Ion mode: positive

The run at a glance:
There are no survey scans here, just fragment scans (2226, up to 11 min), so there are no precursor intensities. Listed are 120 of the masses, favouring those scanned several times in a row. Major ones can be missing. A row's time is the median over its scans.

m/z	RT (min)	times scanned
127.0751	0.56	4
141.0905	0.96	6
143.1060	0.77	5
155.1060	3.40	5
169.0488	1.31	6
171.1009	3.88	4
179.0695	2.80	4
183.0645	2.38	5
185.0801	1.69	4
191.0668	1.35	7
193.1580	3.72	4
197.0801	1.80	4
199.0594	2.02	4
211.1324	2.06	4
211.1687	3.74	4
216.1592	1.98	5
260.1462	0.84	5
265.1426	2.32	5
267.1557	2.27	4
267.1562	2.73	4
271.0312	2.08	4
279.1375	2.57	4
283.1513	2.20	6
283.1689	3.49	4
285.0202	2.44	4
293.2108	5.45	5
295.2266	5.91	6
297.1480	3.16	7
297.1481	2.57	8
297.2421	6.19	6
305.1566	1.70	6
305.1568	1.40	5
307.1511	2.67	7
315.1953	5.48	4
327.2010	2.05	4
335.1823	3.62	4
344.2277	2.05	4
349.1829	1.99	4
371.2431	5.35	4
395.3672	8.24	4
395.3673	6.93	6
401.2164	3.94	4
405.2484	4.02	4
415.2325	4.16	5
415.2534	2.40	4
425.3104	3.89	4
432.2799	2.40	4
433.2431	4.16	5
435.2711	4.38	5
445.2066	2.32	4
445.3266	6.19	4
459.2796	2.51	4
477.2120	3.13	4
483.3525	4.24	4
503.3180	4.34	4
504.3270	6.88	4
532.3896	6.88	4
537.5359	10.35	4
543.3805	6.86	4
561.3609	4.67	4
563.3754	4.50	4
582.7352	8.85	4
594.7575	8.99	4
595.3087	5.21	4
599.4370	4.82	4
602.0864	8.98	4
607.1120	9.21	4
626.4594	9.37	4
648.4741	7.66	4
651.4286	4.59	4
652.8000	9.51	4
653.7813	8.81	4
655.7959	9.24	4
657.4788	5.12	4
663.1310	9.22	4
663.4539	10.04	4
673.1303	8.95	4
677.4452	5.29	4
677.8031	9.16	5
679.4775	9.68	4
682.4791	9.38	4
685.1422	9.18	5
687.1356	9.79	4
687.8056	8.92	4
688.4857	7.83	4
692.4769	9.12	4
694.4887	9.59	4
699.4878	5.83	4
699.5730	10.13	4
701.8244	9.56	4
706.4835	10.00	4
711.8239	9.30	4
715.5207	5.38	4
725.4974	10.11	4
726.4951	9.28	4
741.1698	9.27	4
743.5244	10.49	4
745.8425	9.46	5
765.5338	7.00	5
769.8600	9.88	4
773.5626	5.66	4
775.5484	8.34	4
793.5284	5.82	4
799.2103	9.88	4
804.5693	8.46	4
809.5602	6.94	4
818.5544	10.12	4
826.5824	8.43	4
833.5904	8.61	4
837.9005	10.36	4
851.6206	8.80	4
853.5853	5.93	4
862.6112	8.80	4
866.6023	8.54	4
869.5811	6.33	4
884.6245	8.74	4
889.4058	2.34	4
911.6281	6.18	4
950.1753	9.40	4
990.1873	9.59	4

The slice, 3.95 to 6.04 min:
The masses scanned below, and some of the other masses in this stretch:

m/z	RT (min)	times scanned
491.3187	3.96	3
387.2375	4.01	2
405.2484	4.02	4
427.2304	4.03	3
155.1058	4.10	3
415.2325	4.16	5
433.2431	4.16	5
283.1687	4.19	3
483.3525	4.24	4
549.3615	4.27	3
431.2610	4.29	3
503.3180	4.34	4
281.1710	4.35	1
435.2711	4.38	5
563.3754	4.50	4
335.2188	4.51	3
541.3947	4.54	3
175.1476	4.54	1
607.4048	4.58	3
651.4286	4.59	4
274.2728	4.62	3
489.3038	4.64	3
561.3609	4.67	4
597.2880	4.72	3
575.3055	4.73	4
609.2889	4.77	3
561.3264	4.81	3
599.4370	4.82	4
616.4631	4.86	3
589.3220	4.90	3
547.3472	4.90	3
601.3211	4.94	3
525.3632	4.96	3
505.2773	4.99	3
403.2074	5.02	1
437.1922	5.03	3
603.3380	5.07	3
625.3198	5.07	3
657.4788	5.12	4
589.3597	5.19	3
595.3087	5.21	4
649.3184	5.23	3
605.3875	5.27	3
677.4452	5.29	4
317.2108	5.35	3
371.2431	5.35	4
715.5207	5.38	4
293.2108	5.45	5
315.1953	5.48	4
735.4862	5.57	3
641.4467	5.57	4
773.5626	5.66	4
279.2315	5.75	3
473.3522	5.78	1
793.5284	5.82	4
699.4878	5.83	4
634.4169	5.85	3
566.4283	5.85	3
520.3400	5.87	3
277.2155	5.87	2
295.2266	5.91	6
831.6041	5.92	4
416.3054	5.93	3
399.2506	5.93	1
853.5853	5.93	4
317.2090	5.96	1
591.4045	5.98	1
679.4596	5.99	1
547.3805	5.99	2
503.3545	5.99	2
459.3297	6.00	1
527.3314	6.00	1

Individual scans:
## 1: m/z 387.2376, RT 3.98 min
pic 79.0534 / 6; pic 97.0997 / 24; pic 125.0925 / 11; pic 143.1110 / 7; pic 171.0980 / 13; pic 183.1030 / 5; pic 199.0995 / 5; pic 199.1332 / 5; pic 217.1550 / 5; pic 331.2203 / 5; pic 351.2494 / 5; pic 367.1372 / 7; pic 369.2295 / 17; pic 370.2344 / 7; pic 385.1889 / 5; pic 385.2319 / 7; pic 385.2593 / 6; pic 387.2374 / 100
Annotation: Best ion formula, uncertain: C20H35O7+. This scan alone may not settle the call.

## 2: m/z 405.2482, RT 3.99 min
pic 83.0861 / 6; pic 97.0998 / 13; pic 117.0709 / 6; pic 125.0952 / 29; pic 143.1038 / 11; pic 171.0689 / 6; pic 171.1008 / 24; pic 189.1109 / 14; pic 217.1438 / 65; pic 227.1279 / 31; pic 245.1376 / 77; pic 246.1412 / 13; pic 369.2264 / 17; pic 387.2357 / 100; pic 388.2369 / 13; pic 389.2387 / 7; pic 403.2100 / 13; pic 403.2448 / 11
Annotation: Best ion formula, uncertain: C20H37O8+.
Annotated peaks:
83.0861 C6H11+
97.0998 C7H13+
125.0952 C8H13O+
171.1008 C9H15O3+
189.1109 C9H17O4+
227.1279 C12H19O4+ (C8H18O4 lost)
245.1376 C12H21O5+ (C8H16O3 lost)
369.2264 C20H33O6+ (2 H2O lost)
387.2357 C20H35O7+ (H2O lost)

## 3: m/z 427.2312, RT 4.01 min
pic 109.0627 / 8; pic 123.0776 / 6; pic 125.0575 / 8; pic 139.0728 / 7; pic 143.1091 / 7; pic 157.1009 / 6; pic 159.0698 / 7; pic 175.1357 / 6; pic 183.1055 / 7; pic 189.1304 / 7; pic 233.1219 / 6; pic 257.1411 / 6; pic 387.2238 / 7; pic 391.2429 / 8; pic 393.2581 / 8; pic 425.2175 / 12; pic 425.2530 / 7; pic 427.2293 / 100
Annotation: Best ion formula, uncertain: C20H36NaO8+. This scan alone may not settle the call.

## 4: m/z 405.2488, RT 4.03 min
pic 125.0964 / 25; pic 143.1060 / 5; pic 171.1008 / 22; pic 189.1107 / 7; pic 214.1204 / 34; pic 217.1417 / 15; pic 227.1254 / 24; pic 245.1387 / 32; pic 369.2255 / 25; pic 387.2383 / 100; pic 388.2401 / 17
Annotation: Best ion formula, uncertain: C20H37O8+. This scan alone may not settle the call.

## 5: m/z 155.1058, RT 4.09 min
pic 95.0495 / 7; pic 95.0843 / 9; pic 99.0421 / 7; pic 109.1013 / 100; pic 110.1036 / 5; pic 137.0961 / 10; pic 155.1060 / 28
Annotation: C9H15O2+; most likely C9H14O2 as [M+H]+. No structure assigned.
Annotated peaks:
95.0495 C6H7O+ (C3H8O lost)
95.0843 C7H11+ (C2H4O2 lost)
109.1013 C8H13+ (CH2O2 lost)
137.0961 C9H13O+ (H2O lost)
155.1060 C9H15O2+ (precursor)
Ranked candidates for C9H14O2 [M+H]+:
2-nonen-4-olide, CCCCCC1C=CC(=O)O1: 0.43
2-butan-2-yl-2,3-dihydropyran-6-one, CCC(C)C1CC=CC(=O)O1: 0.05
2-butyl-3-methyl-2H-furan-5-one, CCCCC1OC(=O)C=C1C: 0.03
other: 0.49

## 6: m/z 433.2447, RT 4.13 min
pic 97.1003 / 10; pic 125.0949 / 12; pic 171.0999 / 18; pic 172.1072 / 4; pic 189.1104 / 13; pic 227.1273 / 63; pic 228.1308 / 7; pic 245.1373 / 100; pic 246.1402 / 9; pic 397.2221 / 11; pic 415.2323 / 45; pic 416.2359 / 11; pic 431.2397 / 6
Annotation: Best ion formula, uncertain: C21H37O9+.
Annotated peaks:
97.1003 C7H13+
125.0949 C8H13O+
171.0999 C9H15O3+
189.1104 C9H17O4+
227.1273 C12H19O4+
245.1373 C12H21O5+ (C9H16O4 lost)
397.2221 C21H33O7+ (2 H2O lost)
415.2323 C21H35O8+ (H2O lost)

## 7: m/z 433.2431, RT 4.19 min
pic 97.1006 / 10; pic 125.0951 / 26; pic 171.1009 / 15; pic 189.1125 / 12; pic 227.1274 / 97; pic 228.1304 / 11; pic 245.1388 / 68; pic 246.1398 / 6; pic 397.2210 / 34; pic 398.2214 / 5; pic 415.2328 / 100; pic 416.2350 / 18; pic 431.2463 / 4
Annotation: Best ion formula, uncertain: C21H37O9+.
Annotated peaks:
97.1006 C7H13+
125.0951 C8H13O+
171.1009 C9H15O3+
227.1274 C12H19O4+
397.2210 C21H33O7+ (2 H2O lost)
415.2328 C21H35O8+ (H2O lost)

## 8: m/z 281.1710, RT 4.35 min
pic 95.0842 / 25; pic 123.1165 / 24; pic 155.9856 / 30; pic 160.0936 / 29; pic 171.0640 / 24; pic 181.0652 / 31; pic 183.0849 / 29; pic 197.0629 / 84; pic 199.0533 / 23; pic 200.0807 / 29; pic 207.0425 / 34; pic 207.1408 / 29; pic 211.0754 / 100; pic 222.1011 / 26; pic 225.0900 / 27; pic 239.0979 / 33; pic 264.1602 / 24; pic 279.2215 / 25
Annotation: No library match. No confident formula. Low-mass fragments fit 123.1165 C9H15+.

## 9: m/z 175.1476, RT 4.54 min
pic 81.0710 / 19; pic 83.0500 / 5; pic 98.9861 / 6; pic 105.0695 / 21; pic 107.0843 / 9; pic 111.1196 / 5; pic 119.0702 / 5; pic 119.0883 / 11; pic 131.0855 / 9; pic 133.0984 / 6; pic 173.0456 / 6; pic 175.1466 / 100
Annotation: Ion formula C13H19+; adduct and structure open.

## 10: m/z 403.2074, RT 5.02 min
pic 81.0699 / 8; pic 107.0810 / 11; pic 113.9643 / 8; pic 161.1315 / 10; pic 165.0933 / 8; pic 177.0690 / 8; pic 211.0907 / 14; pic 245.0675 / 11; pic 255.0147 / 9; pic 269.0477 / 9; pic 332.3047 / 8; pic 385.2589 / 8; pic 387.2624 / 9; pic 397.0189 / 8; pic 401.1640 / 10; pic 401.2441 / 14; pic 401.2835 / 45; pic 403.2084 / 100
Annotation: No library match. No confident formula. Low-mass fragments fit 161.1315 C12H17+, 107.0810 C3H11N2O2+, 81.0699 C6H9+.

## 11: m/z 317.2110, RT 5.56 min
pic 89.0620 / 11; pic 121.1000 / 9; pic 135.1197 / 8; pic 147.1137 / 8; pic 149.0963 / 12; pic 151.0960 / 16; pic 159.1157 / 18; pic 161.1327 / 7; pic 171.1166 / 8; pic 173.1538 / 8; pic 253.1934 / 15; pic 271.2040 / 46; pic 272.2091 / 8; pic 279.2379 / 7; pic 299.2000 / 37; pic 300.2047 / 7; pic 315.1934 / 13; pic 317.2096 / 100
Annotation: Ion formula C20H29O3+; adduct and structure open.
Annotated peaks:
121.1000 C9H13+ (C11H16O3 lost)
149.0963 C10H13O+ (C10H16O2 lost)
159.1157 C12H15+ (C8H14O3 lost)
161.1327 C12H17+ (C8H12O3 lost)
171.1166 C13H15+ (C7H14O3 lost)
173.1538 C10H21O2+ (C10H8O lost)
253.1934 C19H25+ (CH2O2 + H2O lost)
271.2040 C19H27O+ (CH2O2 lost)
299.2000 C20H27O2+ (H2O lost)
317.2096 C20H29O3+ (precursor)
Ranked candidates:
CC(C)C1(O)C=C2C(=O)CC3C(C)(C(=O)O)CCCC3(C)C2CC1 as [M+H-H2O]+: 0.09
C=CC1(C)C=C2C(=O)CC3C(C)(C(=O)O)CCCC3(C)C2CC1 as [M+H]+: 0.05
other: 0.86

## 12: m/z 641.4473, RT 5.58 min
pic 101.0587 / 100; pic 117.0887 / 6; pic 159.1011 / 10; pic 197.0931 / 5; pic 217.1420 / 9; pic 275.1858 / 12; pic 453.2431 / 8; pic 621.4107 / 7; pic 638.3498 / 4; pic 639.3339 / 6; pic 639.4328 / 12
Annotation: Ion formula C32H65O12+; adduct and structure open.
Annotated peaks:
101.0587 C5H9O2+
159.1011 C8H15O3+
217.1420 C11H21O4+

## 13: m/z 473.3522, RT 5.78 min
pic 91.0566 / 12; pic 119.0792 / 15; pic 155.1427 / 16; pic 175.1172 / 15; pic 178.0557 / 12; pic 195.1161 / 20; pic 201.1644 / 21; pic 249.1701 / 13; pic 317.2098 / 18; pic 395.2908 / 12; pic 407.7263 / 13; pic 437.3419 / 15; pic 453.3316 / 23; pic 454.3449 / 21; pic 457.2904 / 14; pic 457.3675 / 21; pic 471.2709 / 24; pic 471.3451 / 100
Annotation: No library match. No confident formula. Low-mass fragments fit 155.1427 C10H19O+.

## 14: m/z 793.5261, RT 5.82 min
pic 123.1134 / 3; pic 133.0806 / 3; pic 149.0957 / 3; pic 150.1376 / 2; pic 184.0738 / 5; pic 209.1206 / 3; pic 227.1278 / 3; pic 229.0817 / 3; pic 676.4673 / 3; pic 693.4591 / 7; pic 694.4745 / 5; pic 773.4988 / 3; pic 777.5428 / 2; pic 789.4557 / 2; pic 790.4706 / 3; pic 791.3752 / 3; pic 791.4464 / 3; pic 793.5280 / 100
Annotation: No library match. No confident formula. Low-mass fragments fit 149.0957 C10H13O+.

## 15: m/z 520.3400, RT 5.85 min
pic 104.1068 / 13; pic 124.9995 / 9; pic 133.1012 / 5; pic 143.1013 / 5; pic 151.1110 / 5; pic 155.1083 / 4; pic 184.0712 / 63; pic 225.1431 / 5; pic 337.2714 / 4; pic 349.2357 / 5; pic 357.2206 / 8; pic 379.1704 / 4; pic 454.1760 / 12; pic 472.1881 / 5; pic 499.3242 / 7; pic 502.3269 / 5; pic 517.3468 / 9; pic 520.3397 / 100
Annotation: lysophosphatidylcholine; LPC 18:2; C26H50NO7P; [M+H]+.
Annotated peaks:
104.1068 C5H14NO+
124.9995 C2H6O4P+
133.1012 C10H13+
151.1110 C10H15O+
337.2714 C21H37O3+ (C5H14NO4P lost)
502.3269 C26H49NO6P+ (H2O lost)
520.3397 C26H51NO7P+ (precursor)

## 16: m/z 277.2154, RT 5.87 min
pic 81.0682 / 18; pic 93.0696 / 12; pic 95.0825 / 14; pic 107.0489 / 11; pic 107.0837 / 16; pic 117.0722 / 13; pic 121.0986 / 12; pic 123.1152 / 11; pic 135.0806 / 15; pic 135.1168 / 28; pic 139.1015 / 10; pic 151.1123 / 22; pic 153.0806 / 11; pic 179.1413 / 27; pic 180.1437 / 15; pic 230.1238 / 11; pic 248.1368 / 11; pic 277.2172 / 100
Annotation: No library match. No confident formula. Low-mass fragments fit 135.1168 C10H15+, 135.0806 C9H11O+, 107.0489 C7H7O+, 93.0696 C7H9+.

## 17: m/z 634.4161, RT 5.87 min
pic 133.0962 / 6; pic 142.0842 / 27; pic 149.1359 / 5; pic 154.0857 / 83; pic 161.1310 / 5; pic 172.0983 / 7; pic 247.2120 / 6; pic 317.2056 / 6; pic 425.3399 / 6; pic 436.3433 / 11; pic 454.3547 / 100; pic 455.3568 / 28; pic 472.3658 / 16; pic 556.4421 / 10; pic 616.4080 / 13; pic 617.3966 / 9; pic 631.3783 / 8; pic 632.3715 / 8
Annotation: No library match. No confident formula. Low-mass fragments fit 154.0857 C8H12NO2+, 133.0962 C5H13N2O2+.

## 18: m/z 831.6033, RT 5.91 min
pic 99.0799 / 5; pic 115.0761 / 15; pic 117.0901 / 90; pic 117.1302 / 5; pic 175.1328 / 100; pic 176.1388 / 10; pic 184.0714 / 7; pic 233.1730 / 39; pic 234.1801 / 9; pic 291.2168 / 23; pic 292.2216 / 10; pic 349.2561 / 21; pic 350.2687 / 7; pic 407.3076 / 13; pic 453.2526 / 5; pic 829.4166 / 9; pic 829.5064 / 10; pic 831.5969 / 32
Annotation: [M+H]+ of C42H86O15, probably CC(O)COC(C)COC(C)COC(C)COC(C)COC(C)COC(C)COC(C)COC(C)COC(C)COC(C)COC(C)COC(C)COC(C)CO.
Annotated peaks:
99.0799 C6H11O+
117.0901 C6H13O2+
175.1328 C9H19O3+
233.1730 C12H25O4+
349.2561 C18H37O6+
831.5969 C42H87O15+ (precursor)
Ranked candidates for C42H86O15 [M+H]+:
CC(O)COC(C)COC(C)COC(C)COC(C)COC(C)COC(C)COC(C)COC(C)COC(C)COC(C)COC(C)COC(C)COC(C)CO: 0.72
other: 0.28

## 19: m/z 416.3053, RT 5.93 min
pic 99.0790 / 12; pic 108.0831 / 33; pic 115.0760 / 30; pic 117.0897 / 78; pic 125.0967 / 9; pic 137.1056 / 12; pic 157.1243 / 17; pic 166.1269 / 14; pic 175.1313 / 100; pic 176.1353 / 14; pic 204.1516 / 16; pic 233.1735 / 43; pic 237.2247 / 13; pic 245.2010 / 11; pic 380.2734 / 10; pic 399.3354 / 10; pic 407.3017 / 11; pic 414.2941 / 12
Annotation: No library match. No confident formula.

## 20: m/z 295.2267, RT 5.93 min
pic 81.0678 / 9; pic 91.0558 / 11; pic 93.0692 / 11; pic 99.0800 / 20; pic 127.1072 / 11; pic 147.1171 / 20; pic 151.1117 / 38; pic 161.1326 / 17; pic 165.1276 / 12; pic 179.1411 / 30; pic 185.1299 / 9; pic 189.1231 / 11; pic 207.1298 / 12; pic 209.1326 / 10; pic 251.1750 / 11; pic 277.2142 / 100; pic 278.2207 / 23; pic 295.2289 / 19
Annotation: Ion formula C18H31O3+; adduct and structure open.
Annotated peaks:
93.0692 C7H9+
99.0800 C6H11O+ (C12H20O2 lost)
147.1171 C11H15+ (C7H16O3 lost)
151.1117 C10H15O+ (C8H16O2 lost)
161.1326 C12H17+ (C6H14O3 lost)
165.1276 C11H17O+ (C7H14O2 lost)
277.2142 C18H29O2+ (H2O lost)
295.2289 C18H31O3+ (precursor)

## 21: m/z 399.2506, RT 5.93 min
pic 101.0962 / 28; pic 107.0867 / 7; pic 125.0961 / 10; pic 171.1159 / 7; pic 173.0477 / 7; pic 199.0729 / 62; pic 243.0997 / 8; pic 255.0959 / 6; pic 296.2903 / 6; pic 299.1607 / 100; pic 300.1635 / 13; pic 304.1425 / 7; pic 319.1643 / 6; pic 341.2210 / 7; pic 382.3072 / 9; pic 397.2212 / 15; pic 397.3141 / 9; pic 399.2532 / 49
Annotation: Tentatively Tri(butoxyethyl)phosphate, CCCCOCCOP(=O)(OCCOCCCC)OCCOCCCC (C18H39O7P, [M+H]+).
Annotated peaks:
101.0962 C6H13O+
125.0961 C8H13O+
171.1159 C13H15+
199.0729 C6H16O5P+
299.1607 C12H28O6P+ (C6H12O lost)
319.1643 C15H28O5P+
399.2532 C18H40O7P+ (precursor)
Ranked candidates for C18H39O7P [M+H]+:
Tri(butoxyethyl)phosphate, CCCCOCCOP(=O)(OCCOCCCC)OCCOCCCC: 0.73
tris[1-(2-methylpropoxy)ethyl] phosphate, CC(C)COC(C)OP(=O)(OC(C)OCC(C)C)OC(C)OCC(C)C: 0.05
other: 0.22

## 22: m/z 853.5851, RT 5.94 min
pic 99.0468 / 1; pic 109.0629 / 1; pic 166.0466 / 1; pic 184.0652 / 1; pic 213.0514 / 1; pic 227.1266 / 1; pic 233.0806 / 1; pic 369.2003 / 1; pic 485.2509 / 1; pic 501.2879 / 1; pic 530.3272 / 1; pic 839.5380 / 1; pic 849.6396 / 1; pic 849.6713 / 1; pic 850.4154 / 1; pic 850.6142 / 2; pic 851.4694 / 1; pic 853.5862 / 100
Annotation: Appears at about the same time as scan 18, and the two masses fit one molecule, C42H86O15, as [M+H]+ there and [M+Na]+ here. That would make the ion C42H86NaO15+.

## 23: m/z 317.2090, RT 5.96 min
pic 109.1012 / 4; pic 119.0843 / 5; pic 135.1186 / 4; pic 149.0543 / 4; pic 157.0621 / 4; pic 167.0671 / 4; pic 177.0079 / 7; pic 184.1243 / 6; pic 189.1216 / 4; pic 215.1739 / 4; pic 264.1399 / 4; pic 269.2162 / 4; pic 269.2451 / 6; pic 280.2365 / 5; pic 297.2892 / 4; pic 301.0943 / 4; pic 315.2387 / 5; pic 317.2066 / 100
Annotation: Best ion formula, uncertain: C18H30NaO3+. This scan alone may not settle the call.

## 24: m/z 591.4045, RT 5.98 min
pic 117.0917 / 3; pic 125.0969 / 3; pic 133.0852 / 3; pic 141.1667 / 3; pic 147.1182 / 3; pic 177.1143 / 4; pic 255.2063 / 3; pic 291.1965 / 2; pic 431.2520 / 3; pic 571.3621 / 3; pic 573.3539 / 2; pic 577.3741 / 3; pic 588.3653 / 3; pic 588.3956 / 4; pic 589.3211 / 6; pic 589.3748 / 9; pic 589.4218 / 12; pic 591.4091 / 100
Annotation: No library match. No confident formula. Low-mass fragments fit 133.0852 C6H13O3+.

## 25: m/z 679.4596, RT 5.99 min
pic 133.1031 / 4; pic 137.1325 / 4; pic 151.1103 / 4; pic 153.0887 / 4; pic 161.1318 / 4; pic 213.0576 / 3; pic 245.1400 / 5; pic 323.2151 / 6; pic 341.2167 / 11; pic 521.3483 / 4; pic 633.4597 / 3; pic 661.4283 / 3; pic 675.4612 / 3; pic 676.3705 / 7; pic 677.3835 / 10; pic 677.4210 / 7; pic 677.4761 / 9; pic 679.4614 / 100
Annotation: Best ion formula, uncertain: C33H68NaO12+. Another ion of the same compound would help confirm this.

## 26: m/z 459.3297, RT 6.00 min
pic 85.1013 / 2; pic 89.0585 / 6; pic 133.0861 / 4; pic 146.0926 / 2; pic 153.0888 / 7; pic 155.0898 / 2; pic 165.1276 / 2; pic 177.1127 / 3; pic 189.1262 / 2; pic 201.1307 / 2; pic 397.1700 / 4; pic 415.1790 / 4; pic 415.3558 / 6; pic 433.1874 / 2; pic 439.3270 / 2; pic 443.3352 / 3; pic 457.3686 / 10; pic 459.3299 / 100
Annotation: Best ion formula, uncertain: C23H48NaO7+. Another ion of the same compound would help confirm this.

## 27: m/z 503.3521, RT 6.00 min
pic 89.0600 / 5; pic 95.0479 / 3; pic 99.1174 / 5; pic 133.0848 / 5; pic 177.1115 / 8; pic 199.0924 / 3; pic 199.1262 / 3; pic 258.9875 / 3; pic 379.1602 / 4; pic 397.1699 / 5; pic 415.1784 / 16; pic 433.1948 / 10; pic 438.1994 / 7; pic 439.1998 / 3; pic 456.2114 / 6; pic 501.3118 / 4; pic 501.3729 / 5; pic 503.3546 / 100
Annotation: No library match. No confident formula. Low-mass fragments fit 89.0600 C4H9O2+.

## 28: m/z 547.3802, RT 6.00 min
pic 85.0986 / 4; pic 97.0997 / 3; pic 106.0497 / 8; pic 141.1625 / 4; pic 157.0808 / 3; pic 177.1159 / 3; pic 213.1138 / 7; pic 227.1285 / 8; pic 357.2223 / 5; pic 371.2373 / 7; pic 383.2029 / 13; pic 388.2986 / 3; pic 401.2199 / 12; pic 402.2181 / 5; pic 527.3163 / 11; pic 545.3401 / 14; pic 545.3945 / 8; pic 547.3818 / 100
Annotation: Best ion formula, uncertain: C27H56NaO9+. Another ion of the same compound would help confirm this.

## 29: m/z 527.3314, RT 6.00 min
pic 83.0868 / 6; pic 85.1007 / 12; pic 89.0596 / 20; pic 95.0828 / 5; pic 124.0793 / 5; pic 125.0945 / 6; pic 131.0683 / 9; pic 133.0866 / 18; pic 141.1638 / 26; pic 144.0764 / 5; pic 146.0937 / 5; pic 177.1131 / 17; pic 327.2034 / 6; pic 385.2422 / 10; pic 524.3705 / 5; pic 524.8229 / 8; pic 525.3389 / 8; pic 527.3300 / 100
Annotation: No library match. No confident formula. Low-mass fragments fit 141.1638 C10H21+, 89.0596 C4H9O2+, 85.1007 C6H13+.

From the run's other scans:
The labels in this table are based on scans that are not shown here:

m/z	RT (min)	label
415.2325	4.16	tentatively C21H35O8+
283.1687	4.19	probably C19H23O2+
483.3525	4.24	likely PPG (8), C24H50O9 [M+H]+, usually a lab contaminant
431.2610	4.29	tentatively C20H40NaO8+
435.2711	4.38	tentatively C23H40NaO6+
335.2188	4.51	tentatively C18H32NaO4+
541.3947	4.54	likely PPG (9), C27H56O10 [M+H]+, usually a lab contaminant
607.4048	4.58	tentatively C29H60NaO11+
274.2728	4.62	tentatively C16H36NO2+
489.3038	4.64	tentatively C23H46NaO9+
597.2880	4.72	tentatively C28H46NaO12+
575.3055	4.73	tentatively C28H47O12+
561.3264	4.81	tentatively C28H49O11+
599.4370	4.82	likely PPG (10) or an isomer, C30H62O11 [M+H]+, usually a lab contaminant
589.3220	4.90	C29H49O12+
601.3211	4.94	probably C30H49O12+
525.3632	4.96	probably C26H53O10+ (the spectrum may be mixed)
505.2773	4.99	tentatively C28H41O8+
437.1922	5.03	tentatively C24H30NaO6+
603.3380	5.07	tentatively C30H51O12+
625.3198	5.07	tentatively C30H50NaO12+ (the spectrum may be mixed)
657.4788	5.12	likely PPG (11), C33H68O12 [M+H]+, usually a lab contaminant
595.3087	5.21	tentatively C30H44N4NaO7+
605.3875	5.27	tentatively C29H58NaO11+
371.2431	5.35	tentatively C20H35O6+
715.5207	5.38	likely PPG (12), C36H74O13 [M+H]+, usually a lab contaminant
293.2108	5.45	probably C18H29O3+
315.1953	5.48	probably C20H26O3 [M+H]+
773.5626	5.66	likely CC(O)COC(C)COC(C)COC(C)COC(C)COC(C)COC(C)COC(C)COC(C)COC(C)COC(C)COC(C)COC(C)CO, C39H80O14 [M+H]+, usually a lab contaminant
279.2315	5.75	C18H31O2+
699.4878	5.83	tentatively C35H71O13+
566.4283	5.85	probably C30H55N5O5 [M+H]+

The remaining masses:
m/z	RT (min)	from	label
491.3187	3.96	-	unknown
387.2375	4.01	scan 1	tentatively C20H35O7+
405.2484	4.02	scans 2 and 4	tentatively C20H37O8+
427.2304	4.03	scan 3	tentatively C20H36NaO8+
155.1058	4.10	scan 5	probably C9H14O2 [M+H]+
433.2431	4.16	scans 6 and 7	tentatively C21H37O9+
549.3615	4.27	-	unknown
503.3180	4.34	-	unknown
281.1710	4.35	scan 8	unknown
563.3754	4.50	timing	probably [M+Na]+ of the molecule that gives 541.3947 (likely PPG (9)), usually a lab contaminant
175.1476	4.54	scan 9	probably C13H19+
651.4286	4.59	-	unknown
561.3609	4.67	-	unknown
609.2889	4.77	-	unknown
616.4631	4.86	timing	probably [M+NH4]+ of the molecule that gives 599.4370 (likely PPG (10) or an isomer), usually a lab contaminant
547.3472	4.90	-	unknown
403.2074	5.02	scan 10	unknown
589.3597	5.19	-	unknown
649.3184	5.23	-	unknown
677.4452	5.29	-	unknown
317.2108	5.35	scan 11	C20H29O3+
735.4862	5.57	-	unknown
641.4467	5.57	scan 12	C32H65O12+
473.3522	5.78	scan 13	unknown
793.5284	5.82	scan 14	unknown
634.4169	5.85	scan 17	unknown
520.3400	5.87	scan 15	LPC 18:2, C26H50NO7P [M+H]+
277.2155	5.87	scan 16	unknown
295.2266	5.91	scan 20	C18H31O3+
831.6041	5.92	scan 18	likely CC(O)COC(C)COC(C)COC(C)COC(C)COC(C)COC(C)COC(C)COC(C)COC(C)COC(C)COC(C)COC(C)COC(C)CO, C42H86O15 [M+H]+, usually a lab contaminant
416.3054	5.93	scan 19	unknown
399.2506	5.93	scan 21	tentatively Tri(butoxyethyl)phosphate, C18H39O7P [M+H]+, usually a lab contaminant
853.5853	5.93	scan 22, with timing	probably [M+Na]+ of the molecule that gives 831.6041 (C42H86O15), usually a lab contaminant
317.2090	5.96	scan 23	tentatively C18H30NaO3+
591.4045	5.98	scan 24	unknown
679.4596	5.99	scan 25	tentatively C33H68NaO12+, in a PEG-type series, so probably a contaminant
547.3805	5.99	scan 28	tentatively C27H56NaO9+
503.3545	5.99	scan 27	unknown
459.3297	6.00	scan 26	tentatively C23H48NaO7+
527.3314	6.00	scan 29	unknown

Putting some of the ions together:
- At 4.54 min, 2 masses probably come from one molecule, likely PPG (9) (C27H56O10), usually a lab contaminant: 541.3947 [M+H]+ and 563.3754 [M+Na]+.
- At 4.82 min, 2 masses probably come from one molecule, likely PPG (10) or an isomer (C30H62O11), usually a lab contaminant: 599.4370 [M+H]+ and 616.4631 [M+NH4]+.
- At 5.92 min, 2 masses probably come from one molecule, likely CC(O)COC(C)COC(C)COC(C)COC(C)COC(C)COC(C)COC(C)COC(C)COC(C)COC(C)COC(C)COC(C)COC(C)CO (C42H86O15), usually a lab contaminant: 831.6041 [M+H]+ and 853.5853 [M+Na]+.